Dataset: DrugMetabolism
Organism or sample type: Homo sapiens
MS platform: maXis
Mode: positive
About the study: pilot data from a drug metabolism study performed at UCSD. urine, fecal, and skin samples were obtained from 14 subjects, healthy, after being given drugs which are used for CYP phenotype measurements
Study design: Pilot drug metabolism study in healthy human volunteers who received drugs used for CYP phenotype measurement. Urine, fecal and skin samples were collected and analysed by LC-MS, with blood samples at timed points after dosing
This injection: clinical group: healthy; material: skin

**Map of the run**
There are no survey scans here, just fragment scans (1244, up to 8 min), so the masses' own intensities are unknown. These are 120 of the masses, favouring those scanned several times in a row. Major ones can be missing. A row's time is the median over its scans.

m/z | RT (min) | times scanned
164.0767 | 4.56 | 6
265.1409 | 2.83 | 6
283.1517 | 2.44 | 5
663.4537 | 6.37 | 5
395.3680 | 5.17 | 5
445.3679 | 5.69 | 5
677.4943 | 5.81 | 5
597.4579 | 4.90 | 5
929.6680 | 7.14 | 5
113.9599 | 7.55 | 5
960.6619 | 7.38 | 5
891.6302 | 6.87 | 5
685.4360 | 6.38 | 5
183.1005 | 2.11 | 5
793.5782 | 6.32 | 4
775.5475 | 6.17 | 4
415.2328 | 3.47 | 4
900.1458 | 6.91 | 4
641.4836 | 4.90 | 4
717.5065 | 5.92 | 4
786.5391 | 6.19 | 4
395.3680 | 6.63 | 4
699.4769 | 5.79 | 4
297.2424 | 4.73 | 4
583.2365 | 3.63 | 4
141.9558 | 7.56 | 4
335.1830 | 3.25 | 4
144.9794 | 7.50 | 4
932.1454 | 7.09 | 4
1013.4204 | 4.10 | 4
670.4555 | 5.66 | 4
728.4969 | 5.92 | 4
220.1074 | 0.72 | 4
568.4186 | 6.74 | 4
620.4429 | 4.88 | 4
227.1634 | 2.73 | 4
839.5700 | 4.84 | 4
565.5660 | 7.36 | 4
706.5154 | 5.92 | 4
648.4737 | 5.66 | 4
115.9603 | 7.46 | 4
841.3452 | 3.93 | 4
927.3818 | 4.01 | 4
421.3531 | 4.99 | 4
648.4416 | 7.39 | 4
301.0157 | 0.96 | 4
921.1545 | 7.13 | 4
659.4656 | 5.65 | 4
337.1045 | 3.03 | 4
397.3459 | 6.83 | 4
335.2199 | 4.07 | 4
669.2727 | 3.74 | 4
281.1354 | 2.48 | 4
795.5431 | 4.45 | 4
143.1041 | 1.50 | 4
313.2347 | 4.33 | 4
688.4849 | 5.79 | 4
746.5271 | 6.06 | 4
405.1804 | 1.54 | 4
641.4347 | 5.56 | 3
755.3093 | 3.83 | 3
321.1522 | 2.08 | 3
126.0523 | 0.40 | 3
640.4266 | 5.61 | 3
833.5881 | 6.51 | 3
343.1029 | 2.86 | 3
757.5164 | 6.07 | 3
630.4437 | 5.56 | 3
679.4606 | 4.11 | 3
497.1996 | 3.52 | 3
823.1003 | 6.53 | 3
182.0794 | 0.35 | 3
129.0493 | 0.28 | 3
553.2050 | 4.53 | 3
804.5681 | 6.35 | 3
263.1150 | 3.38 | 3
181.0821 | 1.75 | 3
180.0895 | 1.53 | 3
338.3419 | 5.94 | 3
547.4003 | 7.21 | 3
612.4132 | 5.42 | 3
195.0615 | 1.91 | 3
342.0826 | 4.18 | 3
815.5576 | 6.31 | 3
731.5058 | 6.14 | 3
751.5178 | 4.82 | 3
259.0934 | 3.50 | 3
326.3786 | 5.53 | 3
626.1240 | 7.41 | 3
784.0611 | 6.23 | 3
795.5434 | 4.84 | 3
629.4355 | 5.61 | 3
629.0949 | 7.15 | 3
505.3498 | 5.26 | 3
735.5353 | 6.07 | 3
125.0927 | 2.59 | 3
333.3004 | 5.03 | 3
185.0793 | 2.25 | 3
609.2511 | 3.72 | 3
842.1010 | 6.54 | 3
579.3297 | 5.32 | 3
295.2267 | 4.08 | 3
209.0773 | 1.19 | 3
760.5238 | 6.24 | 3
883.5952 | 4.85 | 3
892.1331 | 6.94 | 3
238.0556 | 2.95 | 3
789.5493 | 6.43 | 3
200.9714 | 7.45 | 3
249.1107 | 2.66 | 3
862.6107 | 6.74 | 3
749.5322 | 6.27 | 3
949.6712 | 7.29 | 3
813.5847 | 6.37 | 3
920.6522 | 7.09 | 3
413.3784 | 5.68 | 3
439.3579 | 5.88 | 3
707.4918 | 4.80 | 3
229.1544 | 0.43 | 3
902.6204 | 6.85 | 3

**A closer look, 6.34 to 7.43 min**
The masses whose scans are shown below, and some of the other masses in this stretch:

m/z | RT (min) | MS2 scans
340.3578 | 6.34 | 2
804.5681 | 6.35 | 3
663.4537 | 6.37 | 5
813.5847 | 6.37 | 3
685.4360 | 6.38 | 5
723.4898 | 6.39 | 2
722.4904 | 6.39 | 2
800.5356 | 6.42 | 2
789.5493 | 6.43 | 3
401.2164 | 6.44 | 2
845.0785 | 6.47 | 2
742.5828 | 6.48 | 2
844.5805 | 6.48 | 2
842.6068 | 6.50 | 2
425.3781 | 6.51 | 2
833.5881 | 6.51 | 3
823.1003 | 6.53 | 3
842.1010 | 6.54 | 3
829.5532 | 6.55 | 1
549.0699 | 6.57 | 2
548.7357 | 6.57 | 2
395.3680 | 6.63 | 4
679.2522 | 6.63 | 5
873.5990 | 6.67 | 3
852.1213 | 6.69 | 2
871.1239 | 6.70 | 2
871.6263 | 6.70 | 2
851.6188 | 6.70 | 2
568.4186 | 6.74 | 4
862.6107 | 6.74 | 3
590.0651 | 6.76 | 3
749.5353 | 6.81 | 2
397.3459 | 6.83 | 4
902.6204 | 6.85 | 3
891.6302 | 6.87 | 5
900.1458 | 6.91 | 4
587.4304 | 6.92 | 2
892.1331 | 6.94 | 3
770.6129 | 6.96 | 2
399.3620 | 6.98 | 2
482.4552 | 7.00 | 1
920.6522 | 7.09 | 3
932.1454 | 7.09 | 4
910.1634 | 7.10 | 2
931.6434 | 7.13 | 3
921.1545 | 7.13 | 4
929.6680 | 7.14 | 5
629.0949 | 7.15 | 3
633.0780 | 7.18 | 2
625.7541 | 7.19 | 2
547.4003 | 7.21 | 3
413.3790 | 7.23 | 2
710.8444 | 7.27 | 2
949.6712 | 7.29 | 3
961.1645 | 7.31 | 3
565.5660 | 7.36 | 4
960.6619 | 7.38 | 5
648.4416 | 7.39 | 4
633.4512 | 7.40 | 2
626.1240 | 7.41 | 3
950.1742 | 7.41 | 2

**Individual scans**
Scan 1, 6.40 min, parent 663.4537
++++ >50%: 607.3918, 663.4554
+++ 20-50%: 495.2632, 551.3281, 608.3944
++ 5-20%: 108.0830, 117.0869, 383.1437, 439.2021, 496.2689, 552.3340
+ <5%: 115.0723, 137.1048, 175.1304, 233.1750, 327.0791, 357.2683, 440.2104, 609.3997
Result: Putatively Tris(2,4-di-tert-butylphenyl)phosphate (C42H63O4P, [M+H]+): CC(C)(C)c1ccc(OP(=O)(Oc2ccc(C(C)(C)C)cc2C(C)(C)C)Oc2ccc(C(C)(C)C)cc2C(C)(C)C)c(C(C)(C)C)c1 Stereochemistry is not determined. Class: Organic acids and derivatives / Organic phosphoric acids and derivatives.
Peaks: 439.2021 C26H32O4P+ | 495.2632 C30H40O4P+ | 551.3281 C34H48O4P+ | 607.3918 C38H56O4P+ | 663.4554 C42H64O4P+ (precursor)

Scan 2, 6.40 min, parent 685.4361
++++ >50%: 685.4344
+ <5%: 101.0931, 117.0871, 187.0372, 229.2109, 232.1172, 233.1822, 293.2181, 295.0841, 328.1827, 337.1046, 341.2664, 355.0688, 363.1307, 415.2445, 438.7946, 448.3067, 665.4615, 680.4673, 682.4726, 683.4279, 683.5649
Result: Comes out with scan 1, and together they fit one molecule, C42H63O4P, as [M+H]+ there and [M+Na]+ here. So this ion is probably C42H63NaO4P+.

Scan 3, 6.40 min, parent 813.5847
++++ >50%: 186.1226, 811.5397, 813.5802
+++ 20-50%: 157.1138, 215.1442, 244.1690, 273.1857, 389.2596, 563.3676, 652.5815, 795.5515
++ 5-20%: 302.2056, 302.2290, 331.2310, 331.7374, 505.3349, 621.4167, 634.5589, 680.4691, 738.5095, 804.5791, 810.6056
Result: Best ion formula, uncertain: C47H83NaO7P+. This ion alone may not settle the call. (p = 0.58).
Peaks: 215.1442 C15H19O+ | 273.1857 C18H25O2+ | 505.3349 C28H51NaO4P+ | 621.4167 C34H63NaO6P+ | 813.5802 C47H83NaO7P+ (precursor)

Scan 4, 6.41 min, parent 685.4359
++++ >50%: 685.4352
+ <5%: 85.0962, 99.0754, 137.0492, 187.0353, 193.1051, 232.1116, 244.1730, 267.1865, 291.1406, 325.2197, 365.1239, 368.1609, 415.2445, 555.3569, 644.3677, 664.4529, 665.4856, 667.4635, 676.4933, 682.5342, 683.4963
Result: Appears at about the same time as scan 1, and together they fit one molecule, C42H63O4P, as [M+H]+ there and [M+Na]+ here. That would make the ion C42H63NaO4P+.

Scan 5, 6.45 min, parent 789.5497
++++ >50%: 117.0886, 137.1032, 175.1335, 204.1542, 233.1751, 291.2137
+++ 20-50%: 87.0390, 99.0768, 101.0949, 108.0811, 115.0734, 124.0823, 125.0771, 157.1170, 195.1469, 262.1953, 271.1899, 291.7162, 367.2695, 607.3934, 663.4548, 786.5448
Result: Best ion formula, uncertain: C46H78O8P+. This ion alone may not settle the call. Much of the strong signal is not assigned to this ion.

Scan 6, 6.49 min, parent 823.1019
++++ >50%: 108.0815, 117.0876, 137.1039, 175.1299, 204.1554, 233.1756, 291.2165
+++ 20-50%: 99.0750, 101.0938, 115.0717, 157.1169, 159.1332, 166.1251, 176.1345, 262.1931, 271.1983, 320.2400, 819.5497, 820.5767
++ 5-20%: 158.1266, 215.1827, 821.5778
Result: By mass alone: 158.1266 C7H16N3O+, 108.0815 C7H10N+.

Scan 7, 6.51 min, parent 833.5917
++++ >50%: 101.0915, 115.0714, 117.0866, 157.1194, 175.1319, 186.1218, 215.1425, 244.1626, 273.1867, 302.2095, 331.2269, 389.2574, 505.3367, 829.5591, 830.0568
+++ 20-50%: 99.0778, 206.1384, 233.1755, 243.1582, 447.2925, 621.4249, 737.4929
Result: Best ion formula, uncertain: C48H83NO8P+. The selected precursor is its M+1 isotope peak.

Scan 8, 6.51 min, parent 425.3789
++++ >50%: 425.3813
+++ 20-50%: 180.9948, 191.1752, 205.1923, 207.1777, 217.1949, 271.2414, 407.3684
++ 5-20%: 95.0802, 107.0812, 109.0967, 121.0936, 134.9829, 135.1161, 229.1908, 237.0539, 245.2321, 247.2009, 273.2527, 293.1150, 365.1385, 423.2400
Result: Mass differences fit H2O to 407.3684.

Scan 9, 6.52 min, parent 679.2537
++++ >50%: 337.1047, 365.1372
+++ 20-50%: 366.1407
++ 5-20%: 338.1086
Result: Ranked ion formulas (unconfirmed): C33H43O15+, score 0.14.

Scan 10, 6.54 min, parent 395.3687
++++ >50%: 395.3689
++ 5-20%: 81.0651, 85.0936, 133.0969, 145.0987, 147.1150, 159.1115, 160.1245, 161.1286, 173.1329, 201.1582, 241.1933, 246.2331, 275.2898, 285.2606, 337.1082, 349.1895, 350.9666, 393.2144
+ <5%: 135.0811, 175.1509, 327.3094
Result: Best ion formula, uncertain: C29H47+. A better scan would help confirm this.

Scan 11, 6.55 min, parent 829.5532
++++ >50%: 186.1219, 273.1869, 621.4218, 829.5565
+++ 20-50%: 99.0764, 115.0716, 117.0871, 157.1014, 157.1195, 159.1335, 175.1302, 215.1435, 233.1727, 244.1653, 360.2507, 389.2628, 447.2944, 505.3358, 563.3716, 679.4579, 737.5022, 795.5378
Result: Best ion formula, uncertain: C47H83KO7P+. This ion alone may not settle the call.

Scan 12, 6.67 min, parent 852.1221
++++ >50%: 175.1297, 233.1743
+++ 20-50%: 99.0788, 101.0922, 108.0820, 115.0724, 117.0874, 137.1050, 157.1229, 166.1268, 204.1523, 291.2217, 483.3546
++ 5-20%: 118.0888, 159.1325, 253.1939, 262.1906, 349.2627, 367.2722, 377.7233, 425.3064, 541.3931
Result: By mass alone: 157.1229 C9H17O2+, 108.0820 C7H10N+.

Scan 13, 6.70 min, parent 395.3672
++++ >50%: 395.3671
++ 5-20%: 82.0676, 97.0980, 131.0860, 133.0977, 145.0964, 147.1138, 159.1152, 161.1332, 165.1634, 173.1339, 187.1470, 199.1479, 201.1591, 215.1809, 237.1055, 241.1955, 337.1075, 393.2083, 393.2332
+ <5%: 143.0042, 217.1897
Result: Best ion formula, uncertain: C29H47+. A better scan would help confirm this.

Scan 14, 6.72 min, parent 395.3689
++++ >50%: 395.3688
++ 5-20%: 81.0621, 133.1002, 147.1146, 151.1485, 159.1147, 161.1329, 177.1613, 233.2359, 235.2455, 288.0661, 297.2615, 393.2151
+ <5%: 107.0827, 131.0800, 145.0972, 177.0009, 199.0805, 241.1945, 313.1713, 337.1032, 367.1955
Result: Best ion formula, uncertain: C29H47+. A better scan would help confirm this.

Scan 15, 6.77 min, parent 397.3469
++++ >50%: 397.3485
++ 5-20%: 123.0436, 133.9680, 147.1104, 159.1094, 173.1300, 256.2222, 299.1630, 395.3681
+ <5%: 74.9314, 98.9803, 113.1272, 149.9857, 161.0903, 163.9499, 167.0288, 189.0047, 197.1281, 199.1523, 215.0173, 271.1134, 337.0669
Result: Best ion formula, uncertain: C28H45O+. A better scan would help confirm this.

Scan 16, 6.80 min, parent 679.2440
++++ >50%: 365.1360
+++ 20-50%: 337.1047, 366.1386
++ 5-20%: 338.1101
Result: Unassigned.

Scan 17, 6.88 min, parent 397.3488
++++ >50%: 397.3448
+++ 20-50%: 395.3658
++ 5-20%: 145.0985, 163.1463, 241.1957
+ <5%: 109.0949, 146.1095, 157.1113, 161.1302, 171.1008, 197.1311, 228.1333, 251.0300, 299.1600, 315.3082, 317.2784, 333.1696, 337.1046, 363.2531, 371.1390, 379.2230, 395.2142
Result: Ion formula C28H45O+; adduct and structure open. A better scan would help confirm this.

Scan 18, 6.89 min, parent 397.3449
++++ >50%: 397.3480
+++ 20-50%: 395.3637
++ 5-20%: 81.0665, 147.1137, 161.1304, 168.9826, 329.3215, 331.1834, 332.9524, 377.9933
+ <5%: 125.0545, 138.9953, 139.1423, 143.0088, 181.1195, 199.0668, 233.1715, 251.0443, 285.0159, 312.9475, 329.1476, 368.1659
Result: Ion formula C28H45O+; adduct and structure open. A better scan would help confirm this.

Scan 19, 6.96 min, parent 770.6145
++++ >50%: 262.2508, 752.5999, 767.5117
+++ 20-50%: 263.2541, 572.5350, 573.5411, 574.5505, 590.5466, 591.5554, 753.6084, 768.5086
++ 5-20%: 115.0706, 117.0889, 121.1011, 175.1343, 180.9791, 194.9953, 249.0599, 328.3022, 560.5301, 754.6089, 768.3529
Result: Likely formula C44H83NO9 ([M+H]+, ion C44H84NO9+). (p = 0.75). Likely class: Sphingolipids.
Peaks: 117.0889 C6H13O2+ | 121.1011 C9H13+ | 249.0599 C9H13O8+ | 262.2508 C18H32N+ | 572.5350 C38H70NO2+ | 574.5505 C38H72NO2+ | 590.5466 C38H72NO3+ | 752.5999 C44H82NO8+

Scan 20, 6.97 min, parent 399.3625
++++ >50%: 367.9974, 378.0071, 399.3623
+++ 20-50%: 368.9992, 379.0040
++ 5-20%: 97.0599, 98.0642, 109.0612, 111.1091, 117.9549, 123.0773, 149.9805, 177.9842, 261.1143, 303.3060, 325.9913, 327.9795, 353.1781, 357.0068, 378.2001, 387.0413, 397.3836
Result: Best ion formula, uncertain: C28H47O+. A better scan would help confirm this. Much of the strong signal is not assigned to this ion.

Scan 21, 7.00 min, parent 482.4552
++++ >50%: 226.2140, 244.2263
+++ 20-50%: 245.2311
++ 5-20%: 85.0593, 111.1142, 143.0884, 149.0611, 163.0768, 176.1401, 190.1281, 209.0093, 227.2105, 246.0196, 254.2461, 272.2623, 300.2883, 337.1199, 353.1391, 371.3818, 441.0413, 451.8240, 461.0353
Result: Likely formula C30H59NO3 ([M+H]+, ion C30H60NO3+). (p = 0.89). Likely class: Fatty Acyls. A better scan would help confirm this.
Peaks: 226.2140 C14H28NO+ | 244.2263 C14H30NO2+ | 254.2461 C16H32NO+ | 300.2883 C18H38NO2+

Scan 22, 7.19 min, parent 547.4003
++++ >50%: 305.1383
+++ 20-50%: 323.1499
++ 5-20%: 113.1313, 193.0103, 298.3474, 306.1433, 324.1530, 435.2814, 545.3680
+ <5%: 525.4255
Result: Likely formula C33H54O6 ([M+H]+, ion C33H55O6+). (p = 0.94). Likely class: Benzene and substituted derivatives.
Peaks: 113.1313 C8H17+ | 193.0103 C9H5O5+ | 305.1383 C17H21O5+ | 323.1499 C17H23O6+

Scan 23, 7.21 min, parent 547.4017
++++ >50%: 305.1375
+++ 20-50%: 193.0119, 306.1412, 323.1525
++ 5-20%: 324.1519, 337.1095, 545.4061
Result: [M+H]+ of C33H54O6; a weak lead is Tris(2-ethylhexyl)trimellitate, CCCCC(CC)COC(=O)c1ccc(C(=O)OCC(CC)CCCC)c(C(=O)OCC(CC)CCCC)c1 or something close to it. A better scan would help confirm this. (p = 0.54).
Candidates for C33H54O6 [M+H]+, with the chance of each: Tris(2-ethylhexyl)trimellitate, CCCCC(CC)COC(=O)c1ccc(C(=O)OCC(CC)CCCC)c(C(=O)OCC(CC)CCCC)c1, p=0.34 | trioctyl benzene-1,2,4-tricarboxylate, CCCCCCCCOC(=O)c1ccc(C(=O)OCCCCCCCC)c(C(=O)OCCCCCCCC)c1, p=0.15 | CCCCCC(C)COC(=O)c1ccc(C(=O)OCCC(C)CCCC)c(C(=O)OCCCCC(C)CC)c1, p=0.04 | tris(2-methylheptyl) benzene-1,2,4-tricarboxylate, CCCCCC(C)COC(=O)c1ccc(C(=O)OCC(C)CCCCC)c(C(=O)OCC(C)CCCCC)c1, p=0.04 | something else, p=0.43
Peaks: 193.0119 C9H5O5+ | 305.1375 C17H21O5+

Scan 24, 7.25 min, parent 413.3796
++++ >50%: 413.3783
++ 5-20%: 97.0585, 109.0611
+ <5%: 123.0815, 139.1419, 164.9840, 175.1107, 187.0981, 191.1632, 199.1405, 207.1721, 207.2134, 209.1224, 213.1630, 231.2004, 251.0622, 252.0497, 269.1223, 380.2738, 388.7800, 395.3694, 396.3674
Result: Best ion formula, uncertain: C29H49O+. A better scan would help confirm this.

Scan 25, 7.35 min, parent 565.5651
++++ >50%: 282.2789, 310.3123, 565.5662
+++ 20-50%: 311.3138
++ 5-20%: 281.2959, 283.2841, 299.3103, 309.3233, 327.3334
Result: [M+H]+ of C36H72N2O2; probably N-[2-(hexadecanoylamino)ethyl]octadecanamide, CCCCCCCCCCCCCCCCCC(=O)NCCNC(=O)CCCCCCCCCCCCCCC or a near isomer. (p = 0.71).
Peaks: 281.2959 C18H37N2+ | 282.2789 C18H36NO+ | 309.3233 C20H41N2+ | 310.3123 C20H40NO+ | 327.3334 C20H43N2O+ | 565.5662 C36H73N2O2+ (precursor)

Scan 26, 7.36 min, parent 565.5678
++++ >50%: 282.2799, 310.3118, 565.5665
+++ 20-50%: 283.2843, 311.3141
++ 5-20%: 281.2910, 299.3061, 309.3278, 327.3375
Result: [M+H]+ of C36H72N2O2; probably N-[2-(hexadecanoylamino)ethyl]octadecanamide, CCCCCCCCCCCCCCCCCC(=O)NCCNC(=O)CCCCCCCCCCCCCCC or a near isomer. (p = 0.72).
Peaks: 281.2910 C18H37N2+ | 282.2799 C18H36NO+ | 299.3061 C18H39N2O+ | 309.3278 C20H41N2+ | 310.3118 C20H40NO+ | 327.3375 C20H43N2O+ | 565.5665 C36H73N2O2+ (precursor)

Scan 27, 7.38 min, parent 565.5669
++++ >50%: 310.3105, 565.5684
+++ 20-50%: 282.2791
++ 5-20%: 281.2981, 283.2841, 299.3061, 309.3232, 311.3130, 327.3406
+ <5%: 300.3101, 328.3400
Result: [M+H]+ of C36H72N2O2; probably N-[2-(hexadecanoylamino)ethyl]octadecanamide, CCCCCCCCCCCCCCCCCC(=O)NCCNC(=O)CCCCCCCCCCCCCCC or a near isomer. (p = 0.72).
Peaks: 282.2791 C18H36NO+ | 299.3061 C18H39N2O+ | 309.3232 C20H41N2+ | 310.3105 C20H40NO+ | 565.5684 C36H73N2O2+ (precursor)

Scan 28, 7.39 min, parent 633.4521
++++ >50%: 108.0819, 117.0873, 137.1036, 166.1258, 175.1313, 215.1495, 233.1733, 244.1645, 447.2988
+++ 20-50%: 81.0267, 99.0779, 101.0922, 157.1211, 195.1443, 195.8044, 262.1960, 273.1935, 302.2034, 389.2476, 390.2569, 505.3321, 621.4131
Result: By mass alone: 108.0819 C7H10N+.

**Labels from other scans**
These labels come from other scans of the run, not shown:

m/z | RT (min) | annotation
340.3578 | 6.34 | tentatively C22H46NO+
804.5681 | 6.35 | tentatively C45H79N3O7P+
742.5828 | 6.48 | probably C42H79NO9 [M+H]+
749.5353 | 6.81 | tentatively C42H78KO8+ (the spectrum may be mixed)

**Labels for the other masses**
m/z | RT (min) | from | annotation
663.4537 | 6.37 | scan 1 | putatively Tris(2,4-di-tert-butylphenyl)phosphate, C42H63O4P [M+H]+, usually a lab contaminant
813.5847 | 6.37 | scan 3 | tentatively C47H83NaO7P+
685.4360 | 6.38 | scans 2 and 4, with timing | probably [M+Na]+ of the molecule that gives 663.4537 (putatively Tris(2,4-di-tert-butylphenyl)phosphate), usually a lab contaminant
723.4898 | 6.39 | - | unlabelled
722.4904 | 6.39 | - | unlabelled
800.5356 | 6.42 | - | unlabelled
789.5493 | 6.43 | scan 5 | tentatively C46H78O8P+ (the spectrum may be mixed)
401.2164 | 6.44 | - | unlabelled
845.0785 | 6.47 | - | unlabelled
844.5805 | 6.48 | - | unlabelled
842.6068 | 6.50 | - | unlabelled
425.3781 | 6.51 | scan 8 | unlabelled
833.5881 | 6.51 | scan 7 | perhaps an isotope peak of C48H83NO8P+
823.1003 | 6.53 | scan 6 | unlabelled
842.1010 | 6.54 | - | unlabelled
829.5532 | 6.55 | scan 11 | tentatively C47H83KO7P+
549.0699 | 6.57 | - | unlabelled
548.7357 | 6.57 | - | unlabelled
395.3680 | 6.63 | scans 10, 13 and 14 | tentatively C29H47+
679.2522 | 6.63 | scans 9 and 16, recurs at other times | unlabelled (perhaps background, or a peak's tail)
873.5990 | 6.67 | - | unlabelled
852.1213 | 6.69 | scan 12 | unlabelled
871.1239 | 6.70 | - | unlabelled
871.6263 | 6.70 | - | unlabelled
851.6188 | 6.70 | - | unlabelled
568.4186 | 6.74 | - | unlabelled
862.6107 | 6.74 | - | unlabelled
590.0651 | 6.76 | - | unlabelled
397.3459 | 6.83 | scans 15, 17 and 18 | tentatively C28H45O+
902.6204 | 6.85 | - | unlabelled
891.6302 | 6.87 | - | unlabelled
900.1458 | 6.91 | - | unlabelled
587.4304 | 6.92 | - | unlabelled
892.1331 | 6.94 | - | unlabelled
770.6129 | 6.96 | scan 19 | probably C44H83NO9 [M+H]+
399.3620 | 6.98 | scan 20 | tentatively C28H47O+ (the spectrum may be mixed)
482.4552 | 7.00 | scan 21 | probably C30H59NO3 [M+H]+
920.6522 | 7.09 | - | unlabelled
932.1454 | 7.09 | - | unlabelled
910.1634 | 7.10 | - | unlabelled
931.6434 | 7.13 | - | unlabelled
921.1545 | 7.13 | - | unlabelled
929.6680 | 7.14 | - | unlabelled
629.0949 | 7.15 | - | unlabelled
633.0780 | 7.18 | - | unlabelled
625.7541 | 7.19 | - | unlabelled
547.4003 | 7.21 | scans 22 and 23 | tentatively Tris(2-ethylhexyl)trimellitate or an isomer, C33H54O6 [M+H]+, usually a lab contaminant
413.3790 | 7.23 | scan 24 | tentatively C29H49O+
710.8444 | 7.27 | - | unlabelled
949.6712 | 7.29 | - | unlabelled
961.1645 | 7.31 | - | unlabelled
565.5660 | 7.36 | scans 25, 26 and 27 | likely N-[2-(hexadecanoylamino)ethyl]octadecanamide or an isomer, C36H72N2O2 [M+H]+, usually a lab contaminant
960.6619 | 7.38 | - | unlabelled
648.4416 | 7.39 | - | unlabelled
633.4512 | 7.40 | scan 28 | unlabelled
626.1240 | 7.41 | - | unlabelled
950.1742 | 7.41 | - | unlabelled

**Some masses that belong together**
- At 6.37 min, 2 masses probably come from one molecule, putatively Tris(2,4-di-tert-butylphenyl)phosphate (C42H63O4P), usually a lab contaminant: 663.4537 [M+H]+ and 685.4360 [M+Na]+.